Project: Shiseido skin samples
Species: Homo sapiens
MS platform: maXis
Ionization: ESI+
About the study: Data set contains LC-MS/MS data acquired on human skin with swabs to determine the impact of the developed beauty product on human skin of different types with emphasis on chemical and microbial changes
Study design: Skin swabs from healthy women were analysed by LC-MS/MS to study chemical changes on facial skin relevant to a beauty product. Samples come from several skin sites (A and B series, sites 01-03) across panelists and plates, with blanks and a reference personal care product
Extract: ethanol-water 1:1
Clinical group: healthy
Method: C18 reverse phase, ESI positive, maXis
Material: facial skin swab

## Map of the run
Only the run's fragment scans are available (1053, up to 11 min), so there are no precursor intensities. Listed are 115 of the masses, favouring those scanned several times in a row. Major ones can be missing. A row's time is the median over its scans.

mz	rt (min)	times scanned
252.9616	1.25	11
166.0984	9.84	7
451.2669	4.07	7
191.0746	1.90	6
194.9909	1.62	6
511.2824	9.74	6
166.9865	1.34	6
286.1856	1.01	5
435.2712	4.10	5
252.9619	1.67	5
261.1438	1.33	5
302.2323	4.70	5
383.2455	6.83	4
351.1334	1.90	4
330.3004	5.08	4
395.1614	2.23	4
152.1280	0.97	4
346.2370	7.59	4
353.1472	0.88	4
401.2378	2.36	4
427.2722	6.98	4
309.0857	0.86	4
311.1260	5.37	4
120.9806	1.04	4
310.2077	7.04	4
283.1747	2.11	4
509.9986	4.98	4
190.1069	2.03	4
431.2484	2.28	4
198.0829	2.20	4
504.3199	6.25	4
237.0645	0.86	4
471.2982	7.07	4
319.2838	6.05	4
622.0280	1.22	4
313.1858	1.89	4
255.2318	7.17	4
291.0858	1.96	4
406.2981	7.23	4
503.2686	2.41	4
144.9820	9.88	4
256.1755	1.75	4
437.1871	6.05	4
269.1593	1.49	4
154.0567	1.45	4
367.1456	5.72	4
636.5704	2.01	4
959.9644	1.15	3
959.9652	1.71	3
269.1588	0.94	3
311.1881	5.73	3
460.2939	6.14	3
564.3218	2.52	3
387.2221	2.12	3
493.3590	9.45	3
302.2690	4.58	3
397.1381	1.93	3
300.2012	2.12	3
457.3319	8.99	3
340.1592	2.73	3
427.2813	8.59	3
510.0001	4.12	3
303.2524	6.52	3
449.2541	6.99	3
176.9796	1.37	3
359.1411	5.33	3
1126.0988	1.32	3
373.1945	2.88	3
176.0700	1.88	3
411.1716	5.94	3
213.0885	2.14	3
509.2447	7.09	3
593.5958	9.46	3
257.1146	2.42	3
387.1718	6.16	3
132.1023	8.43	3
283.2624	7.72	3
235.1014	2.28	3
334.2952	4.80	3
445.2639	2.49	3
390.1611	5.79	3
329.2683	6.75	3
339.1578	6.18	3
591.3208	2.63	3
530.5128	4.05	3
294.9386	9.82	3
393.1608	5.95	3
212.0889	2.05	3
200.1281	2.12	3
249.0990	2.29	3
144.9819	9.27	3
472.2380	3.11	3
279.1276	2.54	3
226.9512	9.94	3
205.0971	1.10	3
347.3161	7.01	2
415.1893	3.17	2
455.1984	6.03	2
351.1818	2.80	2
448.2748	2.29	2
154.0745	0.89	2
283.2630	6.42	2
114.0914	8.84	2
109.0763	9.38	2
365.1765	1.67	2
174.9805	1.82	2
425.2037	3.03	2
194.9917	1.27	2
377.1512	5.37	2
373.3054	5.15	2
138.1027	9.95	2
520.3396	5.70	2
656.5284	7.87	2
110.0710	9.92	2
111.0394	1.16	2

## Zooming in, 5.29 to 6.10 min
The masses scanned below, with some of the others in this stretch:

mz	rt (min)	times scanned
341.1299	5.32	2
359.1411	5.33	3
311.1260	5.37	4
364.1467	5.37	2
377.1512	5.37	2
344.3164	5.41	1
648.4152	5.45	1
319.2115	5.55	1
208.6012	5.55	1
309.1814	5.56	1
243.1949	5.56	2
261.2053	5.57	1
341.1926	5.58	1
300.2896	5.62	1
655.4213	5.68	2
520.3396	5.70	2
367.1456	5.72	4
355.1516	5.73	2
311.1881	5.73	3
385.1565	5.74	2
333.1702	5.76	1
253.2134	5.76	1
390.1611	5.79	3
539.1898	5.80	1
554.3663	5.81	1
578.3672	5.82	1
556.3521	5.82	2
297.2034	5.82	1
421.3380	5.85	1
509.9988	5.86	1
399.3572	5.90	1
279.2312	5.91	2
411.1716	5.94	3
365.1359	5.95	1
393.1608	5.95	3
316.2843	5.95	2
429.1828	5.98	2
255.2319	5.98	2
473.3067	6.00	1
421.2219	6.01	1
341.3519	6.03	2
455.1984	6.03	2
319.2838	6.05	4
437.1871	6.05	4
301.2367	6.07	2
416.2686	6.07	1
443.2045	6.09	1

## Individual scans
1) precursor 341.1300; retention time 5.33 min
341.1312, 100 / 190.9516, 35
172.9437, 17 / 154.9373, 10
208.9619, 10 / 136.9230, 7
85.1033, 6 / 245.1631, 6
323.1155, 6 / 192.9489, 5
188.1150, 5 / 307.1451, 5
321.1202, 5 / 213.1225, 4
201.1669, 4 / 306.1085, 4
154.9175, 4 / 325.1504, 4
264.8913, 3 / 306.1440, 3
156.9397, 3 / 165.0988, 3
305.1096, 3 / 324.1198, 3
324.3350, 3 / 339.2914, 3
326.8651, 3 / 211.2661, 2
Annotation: Mass differences fit H2S to 307.1451.

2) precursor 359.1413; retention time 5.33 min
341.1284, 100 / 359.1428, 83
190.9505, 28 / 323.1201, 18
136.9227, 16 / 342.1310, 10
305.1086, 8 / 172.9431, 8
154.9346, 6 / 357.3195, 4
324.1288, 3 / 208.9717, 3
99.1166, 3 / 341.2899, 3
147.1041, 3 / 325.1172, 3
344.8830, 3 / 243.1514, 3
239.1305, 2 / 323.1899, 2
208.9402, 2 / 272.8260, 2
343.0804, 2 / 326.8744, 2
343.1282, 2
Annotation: Mass differences fit H2O to 341.1284, 2 H2O to 323.1201.

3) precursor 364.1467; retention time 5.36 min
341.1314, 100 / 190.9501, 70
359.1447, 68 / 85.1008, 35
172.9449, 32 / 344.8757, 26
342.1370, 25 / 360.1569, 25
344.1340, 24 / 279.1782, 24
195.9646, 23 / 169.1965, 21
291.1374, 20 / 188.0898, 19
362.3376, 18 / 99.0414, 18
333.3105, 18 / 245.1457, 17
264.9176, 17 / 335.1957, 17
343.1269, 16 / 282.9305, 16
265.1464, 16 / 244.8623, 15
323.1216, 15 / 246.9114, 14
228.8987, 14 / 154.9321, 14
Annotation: Fragments with one fitting formula: 169.1965 C12H25+, 85.1008 C6H13+.

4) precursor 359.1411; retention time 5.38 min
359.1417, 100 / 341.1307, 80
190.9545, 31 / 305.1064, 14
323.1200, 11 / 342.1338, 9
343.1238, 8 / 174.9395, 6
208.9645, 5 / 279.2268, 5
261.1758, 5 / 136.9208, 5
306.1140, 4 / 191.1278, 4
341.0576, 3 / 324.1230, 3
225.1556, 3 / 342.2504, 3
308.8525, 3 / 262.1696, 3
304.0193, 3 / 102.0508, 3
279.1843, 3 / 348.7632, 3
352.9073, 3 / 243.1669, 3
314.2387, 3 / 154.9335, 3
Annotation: Mass differences fit H2O to 341.1307, 2 H2O to 323.1200, 3 H2O to 305.1064.

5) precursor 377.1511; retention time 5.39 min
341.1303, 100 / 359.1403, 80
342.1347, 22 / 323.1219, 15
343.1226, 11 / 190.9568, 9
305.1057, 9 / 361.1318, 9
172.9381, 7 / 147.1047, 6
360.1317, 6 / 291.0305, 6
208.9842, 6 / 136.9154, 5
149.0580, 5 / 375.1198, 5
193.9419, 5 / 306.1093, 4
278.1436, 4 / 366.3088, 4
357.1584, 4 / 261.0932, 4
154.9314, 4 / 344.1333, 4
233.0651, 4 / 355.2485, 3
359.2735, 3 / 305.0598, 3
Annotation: Best ion formula, uncertain: C22H21N2O4+. A better scan would help confirm this.
Peak assignments: 359.1403 C22H19N2O3+ loss of H2O; 341.1303 C22H17N2O2+ loss of 2 H2O; 323.1219 C22H15N2O+ loss of 3 H2O; 306.1093 C19H16NO3+ loss of C3H5NO; 305.1057 C22H13N2+; 149.0580 C9H9O2+
Candidates for C22H20N2O4 [M+H]+, with the chance of each: 2,5-bis(4-methylanilino)terephthalic acid, Cc1ccc(Nc2cc(C(=O)O)c(Nc3ccc(C)cc3)cc2C(=O)O)cc1: 24%; 2,5-bis(2-methylanilino)terephthalic acid, Cc1ccccc1Nc1cc(C(=O)O)c(Nc2ccccc2C)cc1C(=O)O: 6%; not listed: 70%

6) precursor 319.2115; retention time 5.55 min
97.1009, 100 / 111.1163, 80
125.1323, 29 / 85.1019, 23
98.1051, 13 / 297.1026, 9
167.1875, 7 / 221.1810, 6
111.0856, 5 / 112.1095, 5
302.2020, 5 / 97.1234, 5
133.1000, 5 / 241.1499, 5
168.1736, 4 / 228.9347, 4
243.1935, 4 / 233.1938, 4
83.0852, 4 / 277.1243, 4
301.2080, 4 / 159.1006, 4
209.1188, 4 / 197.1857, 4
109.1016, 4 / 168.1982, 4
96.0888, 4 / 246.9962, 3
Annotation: Formula candidates: C16H31O6+ 0.65. Top candidate: [M+H]+ of C16H30O6. Assuming C16H31O6+: fragment formulas: 243.1935 C14H27O3+, 159.1006 C8H15O3+, 133.1000 C10H13+, 125.1323 C9H17+, 111.1163 C8H15+, 97.1009 C7H13+, 85.1019 C6H13+, 83.0852 C6H11+.

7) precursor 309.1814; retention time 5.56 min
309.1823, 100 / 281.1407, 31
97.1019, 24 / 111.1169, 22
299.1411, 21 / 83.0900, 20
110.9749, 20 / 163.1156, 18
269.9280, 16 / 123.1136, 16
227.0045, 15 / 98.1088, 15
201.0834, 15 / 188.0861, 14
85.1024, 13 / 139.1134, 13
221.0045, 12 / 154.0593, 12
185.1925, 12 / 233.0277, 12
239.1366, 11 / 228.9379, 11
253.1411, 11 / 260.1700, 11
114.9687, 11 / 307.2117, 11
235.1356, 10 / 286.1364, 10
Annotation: Fragments with one fitting formula: 111.1169 C8H15+, 97.1019 C7H13+, 85.1024 C6H13+.

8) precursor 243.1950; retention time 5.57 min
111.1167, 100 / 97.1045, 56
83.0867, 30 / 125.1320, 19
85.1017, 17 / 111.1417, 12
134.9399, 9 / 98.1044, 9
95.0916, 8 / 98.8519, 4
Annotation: Best ion formula, uncertain: C14H27O3+. A better scan would help confirm this.
Peak assignments: 125.1320 C9H17+ loss of C5H10O3; 111.1167 C8H15+ loss of C6H12O3; 85.1017 C6H13+ loss of C8H14O3; 83.0867 C6H11+ loss of C8H16O3

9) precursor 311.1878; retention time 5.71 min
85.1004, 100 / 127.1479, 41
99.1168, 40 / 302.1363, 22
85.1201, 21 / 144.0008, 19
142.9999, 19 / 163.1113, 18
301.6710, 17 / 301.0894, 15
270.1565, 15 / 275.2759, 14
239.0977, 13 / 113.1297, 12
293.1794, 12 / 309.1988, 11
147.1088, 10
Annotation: Tentatively C12-ae1s (tentative), CCCCCCCCCCCCOCCOS(=O)(=O)O or a related isomer (C14H30O5S, [M+H]+). This ion alone may not settle the call.
Peak assignments: 293.1794 C14H29O4S+ loss of H2O; 239.0977 C9H19O5S+ loss of C5H12; 163.1113 C11H15O+; 142.9999 C2H7O5S+ loss of C12H24; 127.1479 C9H19+ loss of C5H12O5S; 99.1168 C7H15+; 85.1004 C6H13+

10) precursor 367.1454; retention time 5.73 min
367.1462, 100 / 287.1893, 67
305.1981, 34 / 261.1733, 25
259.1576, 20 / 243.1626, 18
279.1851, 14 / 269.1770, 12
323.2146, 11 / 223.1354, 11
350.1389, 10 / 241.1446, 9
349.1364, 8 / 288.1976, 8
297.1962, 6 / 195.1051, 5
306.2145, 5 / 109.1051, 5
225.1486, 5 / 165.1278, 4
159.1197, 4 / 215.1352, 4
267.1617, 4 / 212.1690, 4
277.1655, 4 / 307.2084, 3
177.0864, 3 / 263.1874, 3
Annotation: Mass differences fit H2O to 349.1364, SO3 to 287.1893.

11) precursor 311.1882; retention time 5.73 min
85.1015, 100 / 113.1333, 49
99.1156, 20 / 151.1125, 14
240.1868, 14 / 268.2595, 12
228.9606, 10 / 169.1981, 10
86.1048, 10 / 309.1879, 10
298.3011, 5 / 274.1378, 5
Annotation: Tentatively C12-ae1s (tentative), CCCCCCCCCCCCOCCOS(=O)(=O)O or a related isomer (C14H30O5S, [M+H]+). This ion alone may not settle the call.
Peak assignments: 151.1125 C10H15O+; 113.1333 C8H17+ loss of C6H14O5S; 99.1156 C7H15+; 85.1015 C6H13+

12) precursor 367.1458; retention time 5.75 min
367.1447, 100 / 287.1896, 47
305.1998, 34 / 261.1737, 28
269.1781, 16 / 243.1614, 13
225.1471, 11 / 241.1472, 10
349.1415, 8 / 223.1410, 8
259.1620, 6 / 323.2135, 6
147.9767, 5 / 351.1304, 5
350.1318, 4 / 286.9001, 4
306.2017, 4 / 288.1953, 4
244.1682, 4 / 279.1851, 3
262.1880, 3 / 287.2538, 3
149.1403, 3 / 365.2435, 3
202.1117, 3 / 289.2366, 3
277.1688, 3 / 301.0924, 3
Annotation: Mass differences fit SO3 to 287.1896. Fragments with one fitting formula: 149.1403 C5H17N4O+.

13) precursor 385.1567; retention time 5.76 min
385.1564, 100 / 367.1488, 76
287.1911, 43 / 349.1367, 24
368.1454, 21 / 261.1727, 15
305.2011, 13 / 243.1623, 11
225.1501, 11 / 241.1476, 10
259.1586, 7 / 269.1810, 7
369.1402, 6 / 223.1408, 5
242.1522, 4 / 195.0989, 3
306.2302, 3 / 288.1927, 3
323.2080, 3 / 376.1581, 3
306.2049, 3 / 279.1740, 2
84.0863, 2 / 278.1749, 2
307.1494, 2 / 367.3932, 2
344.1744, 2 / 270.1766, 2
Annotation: Mass differences fit H2O to 367.1488, 2 H2O to 349.1367, SO3 to 305.2011.

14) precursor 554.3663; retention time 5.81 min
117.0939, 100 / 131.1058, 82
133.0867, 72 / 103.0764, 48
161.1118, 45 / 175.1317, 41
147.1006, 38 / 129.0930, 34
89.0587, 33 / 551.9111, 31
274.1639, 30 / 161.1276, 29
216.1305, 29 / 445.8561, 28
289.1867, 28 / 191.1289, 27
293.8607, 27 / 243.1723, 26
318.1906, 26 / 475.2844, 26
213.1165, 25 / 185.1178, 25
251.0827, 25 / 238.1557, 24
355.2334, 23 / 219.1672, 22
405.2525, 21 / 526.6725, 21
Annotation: Fragments with one fitting formula: 129.0930 C7H13O2+, 89.0587 C4H9O2+.

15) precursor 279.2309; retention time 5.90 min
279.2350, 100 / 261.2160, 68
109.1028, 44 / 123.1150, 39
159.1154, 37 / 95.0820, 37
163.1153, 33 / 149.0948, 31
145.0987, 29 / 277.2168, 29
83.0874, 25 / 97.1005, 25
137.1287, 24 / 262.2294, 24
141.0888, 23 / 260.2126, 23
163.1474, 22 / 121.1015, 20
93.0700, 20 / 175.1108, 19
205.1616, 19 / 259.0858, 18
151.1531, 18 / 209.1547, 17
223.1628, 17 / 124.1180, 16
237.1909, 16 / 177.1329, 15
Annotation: Best ion formula, uncertain: C18H31O2+.

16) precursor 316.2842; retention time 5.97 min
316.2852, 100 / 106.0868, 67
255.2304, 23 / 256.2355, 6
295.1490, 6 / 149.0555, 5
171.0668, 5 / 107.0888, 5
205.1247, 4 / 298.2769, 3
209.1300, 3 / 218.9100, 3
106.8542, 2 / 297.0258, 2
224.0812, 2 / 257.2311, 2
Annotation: Best ion formula, uncertain: C18H38NO3+. A better scan would help confirm this.
Peak assignments: 316.2852 C18H38NO3+ precursor; 298.2769 C18H36NO2+ loss of H2O; 255.2304 C16H31O2+ loss of C2H7NO; 106.0868 C4H12NO2+
Candidates for C18H37NO3 [M+H]+, with the chance of each: N,N-bis(2-hydroxyethyl)tetradecanamide, CCCCCCCCCCCCCC(=O)N(CCO)CCO: 22%; not listed: 78%

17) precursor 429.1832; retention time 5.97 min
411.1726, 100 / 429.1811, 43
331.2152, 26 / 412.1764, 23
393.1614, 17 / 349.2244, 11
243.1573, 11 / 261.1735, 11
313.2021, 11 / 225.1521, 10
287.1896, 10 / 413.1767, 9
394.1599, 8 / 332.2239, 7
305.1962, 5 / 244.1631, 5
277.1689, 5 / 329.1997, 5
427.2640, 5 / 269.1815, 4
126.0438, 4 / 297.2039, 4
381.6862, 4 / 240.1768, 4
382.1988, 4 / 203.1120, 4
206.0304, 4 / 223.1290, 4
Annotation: Mass differences fit H2O to 411.1726, 2 H2O to 393.1614, SO3 to 349.2244. Formula candidates: C23H29N2O4S+ 0.11.

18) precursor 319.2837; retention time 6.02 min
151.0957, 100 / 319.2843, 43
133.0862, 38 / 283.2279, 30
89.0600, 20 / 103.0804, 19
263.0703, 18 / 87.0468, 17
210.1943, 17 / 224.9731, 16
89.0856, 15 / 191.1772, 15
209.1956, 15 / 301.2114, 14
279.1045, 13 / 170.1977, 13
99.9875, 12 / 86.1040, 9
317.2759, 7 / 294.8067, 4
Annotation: C18H39O4+; most likely C18H38O4 as [M+H]+. No structure assigned. Much of the strong signal is not assigned to this ion.

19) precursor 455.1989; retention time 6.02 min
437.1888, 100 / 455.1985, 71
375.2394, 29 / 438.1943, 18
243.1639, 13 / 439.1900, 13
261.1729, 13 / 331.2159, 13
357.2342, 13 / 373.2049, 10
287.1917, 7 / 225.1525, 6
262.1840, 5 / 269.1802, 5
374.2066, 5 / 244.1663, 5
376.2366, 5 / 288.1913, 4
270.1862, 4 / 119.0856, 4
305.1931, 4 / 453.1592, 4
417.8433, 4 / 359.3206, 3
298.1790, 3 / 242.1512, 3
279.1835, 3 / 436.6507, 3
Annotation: Mass differences fit H2O to 437.1888. Formula candidates: C19H37O8P2+ 0.49; C18H36N2O7PS+ 0.13.

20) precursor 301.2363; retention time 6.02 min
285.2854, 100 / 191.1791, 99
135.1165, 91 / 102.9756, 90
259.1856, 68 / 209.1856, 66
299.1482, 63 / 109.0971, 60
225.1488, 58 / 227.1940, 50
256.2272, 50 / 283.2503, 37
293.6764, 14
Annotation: Best ion formula, uncertain: C17H33O4+. A better scan would help confirm this.

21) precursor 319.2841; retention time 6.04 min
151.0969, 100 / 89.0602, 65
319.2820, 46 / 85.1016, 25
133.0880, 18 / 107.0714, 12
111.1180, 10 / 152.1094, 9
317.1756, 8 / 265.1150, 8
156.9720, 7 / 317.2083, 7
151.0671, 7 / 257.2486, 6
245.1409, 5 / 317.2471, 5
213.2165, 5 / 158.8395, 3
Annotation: Tentatively Triethylene Glycol Monododecyl Ether, CCCCCCCCCCCCOCCOCCOCCO or a related isomer (C18H38O4, [M+H]+). Class: Organooxygen compounds.
Peak assignments: 319.2820 C18H39O4+ precursor; 257.2486 C16H33O2+ loss of C2H6O2; 151.0969 C6H15O4+ loss of C12H24; 111.1180 C8H15+; 107.0714 C4H11O3+; 85.1016 C6H13+

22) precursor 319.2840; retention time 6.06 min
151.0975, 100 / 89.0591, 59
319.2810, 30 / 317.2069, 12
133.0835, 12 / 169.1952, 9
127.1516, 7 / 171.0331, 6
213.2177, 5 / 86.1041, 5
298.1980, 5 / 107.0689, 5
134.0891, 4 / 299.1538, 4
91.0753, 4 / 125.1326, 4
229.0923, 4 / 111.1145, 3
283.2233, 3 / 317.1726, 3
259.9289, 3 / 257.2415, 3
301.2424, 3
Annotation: C18H39O4+; most likely C18H38O4 as [M+H]+. No structure assigned. A better scan would help confirm this.
Peak assignments: 319.2810 C18H39O4+ precursor; 169.1952 C12H25+ loss of C6H14O4; 151.0975 C6H15O4+ loss of C12H24; 125.1326 C9H17+; 107.0689 C4H11O3+; 91.0753 C4H11O2+

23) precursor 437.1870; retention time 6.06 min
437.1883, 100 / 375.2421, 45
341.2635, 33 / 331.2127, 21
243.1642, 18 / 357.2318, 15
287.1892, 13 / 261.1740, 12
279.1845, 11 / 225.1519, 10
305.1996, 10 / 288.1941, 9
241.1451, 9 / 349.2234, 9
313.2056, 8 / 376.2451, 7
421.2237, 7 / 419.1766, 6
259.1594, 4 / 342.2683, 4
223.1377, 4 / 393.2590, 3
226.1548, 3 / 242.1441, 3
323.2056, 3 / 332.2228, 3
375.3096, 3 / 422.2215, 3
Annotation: Mass differences fit H2O to 419.1766, SO3 to 357.2318.

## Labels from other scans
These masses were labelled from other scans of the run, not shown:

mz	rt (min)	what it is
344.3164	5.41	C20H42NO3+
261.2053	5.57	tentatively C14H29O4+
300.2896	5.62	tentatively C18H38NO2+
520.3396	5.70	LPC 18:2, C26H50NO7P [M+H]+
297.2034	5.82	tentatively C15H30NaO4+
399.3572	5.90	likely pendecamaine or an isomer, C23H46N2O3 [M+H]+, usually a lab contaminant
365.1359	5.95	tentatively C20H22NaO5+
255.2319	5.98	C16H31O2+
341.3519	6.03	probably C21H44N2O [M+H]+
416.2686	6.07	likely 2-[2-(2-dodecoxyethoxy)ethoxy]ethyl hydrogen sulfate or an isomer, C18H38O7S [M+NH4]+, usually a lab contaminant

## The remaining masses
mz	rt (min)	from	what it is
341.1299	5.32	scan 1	unknown
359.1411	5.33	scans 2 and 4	unknown
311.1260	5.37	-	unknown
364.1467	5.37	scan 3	unknown
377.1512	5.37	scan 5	tentatively C22H21N2O4+
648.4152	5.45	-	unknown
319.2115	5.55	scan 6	unknown
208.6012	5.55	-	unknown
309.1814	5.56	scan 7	unknown
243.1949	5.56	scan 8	tentatively C14H27O3+
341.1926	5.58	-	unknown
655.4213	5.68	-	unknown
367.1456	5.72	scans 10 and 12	unknown
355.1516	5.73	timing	probably [M+2Na-H]+ of the molecule that gives 311.1881 (tentatively C12-ae1s (tentative) or an isomer), usually a lab contaminant
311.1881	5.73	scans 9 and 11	tentatively C12-ae1s (tentative) or an isomer, C14H30O5S [M+H]+, usually a lab contaminant
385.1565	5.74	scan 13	unknown
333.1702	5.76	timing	probably [M+Na]+ of the molecule that gives 311.1881 (tentatively C12-ae1s (tentative) or an isomer), usually a lab contaminant
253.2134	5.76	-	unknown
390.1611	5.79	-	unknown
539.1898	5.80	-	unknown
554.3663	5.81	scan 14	unknown
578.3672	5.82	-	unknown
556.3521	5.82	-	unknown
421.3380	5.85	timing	probably [M+Na]+ of the molecule that gives 399.3572 (likely pendecamaine or an isomer), usually a lab contaminant
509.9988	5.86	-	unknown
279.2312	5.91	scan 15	tentatively C18H31O2+
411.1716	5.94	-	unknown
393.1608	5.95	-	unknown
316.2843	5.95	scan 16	tentatively C18H38NO3+
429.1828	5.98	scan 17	unknown
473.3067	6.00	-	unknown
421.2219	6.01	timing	probably [M+Na]+ of the molecule that gives 416.2686 (C18H38O7S), usually a lab contaminant
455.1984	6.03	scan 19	unknown
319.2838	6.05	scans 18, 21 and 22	tentatively Triethylene Glycol Monododecyl Ether or an isomer, C18H38O4 [M+H]+, usually a lab contaminant
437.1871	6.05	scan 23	unknown
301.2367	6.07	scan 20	tentatively C17H33O4+
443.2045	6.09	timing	probably [M+2Na-H]+ of the molecule that gives 416.2686 (C18H38O7S), usually a lab contaminant

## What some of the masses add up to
- At 5.73 min, 3 masses probably come from one molecule, tentatively C12-ae1s (tentative) or an isomer (C14H30O5S), usually a lab contaminant: 311.1881 [M+H]+, 333.1702 [M+Na]+ and 355.1516 [M+2Na-H]+.
- At 5.90 min, 2 masses probably come from one molecule, likely pendecamaine or an isomer (C23H46N2O3), usually a lab contaminant: 399.3572 [M+H]+ and 421.3380 [M+Na]+.
- At 6.07 min, 3 masses probably come from one molecule, likely 2-[2-(2-dodecoxyethoxy)ethoxy]ethyl hydrogen sulfate or an isomer (C18H38O7S), usually a lab contaminant: 416.2686 [M+NH4]+, 421.2219 [M+Na]+ and 443.2045 [M+2Na-H]+.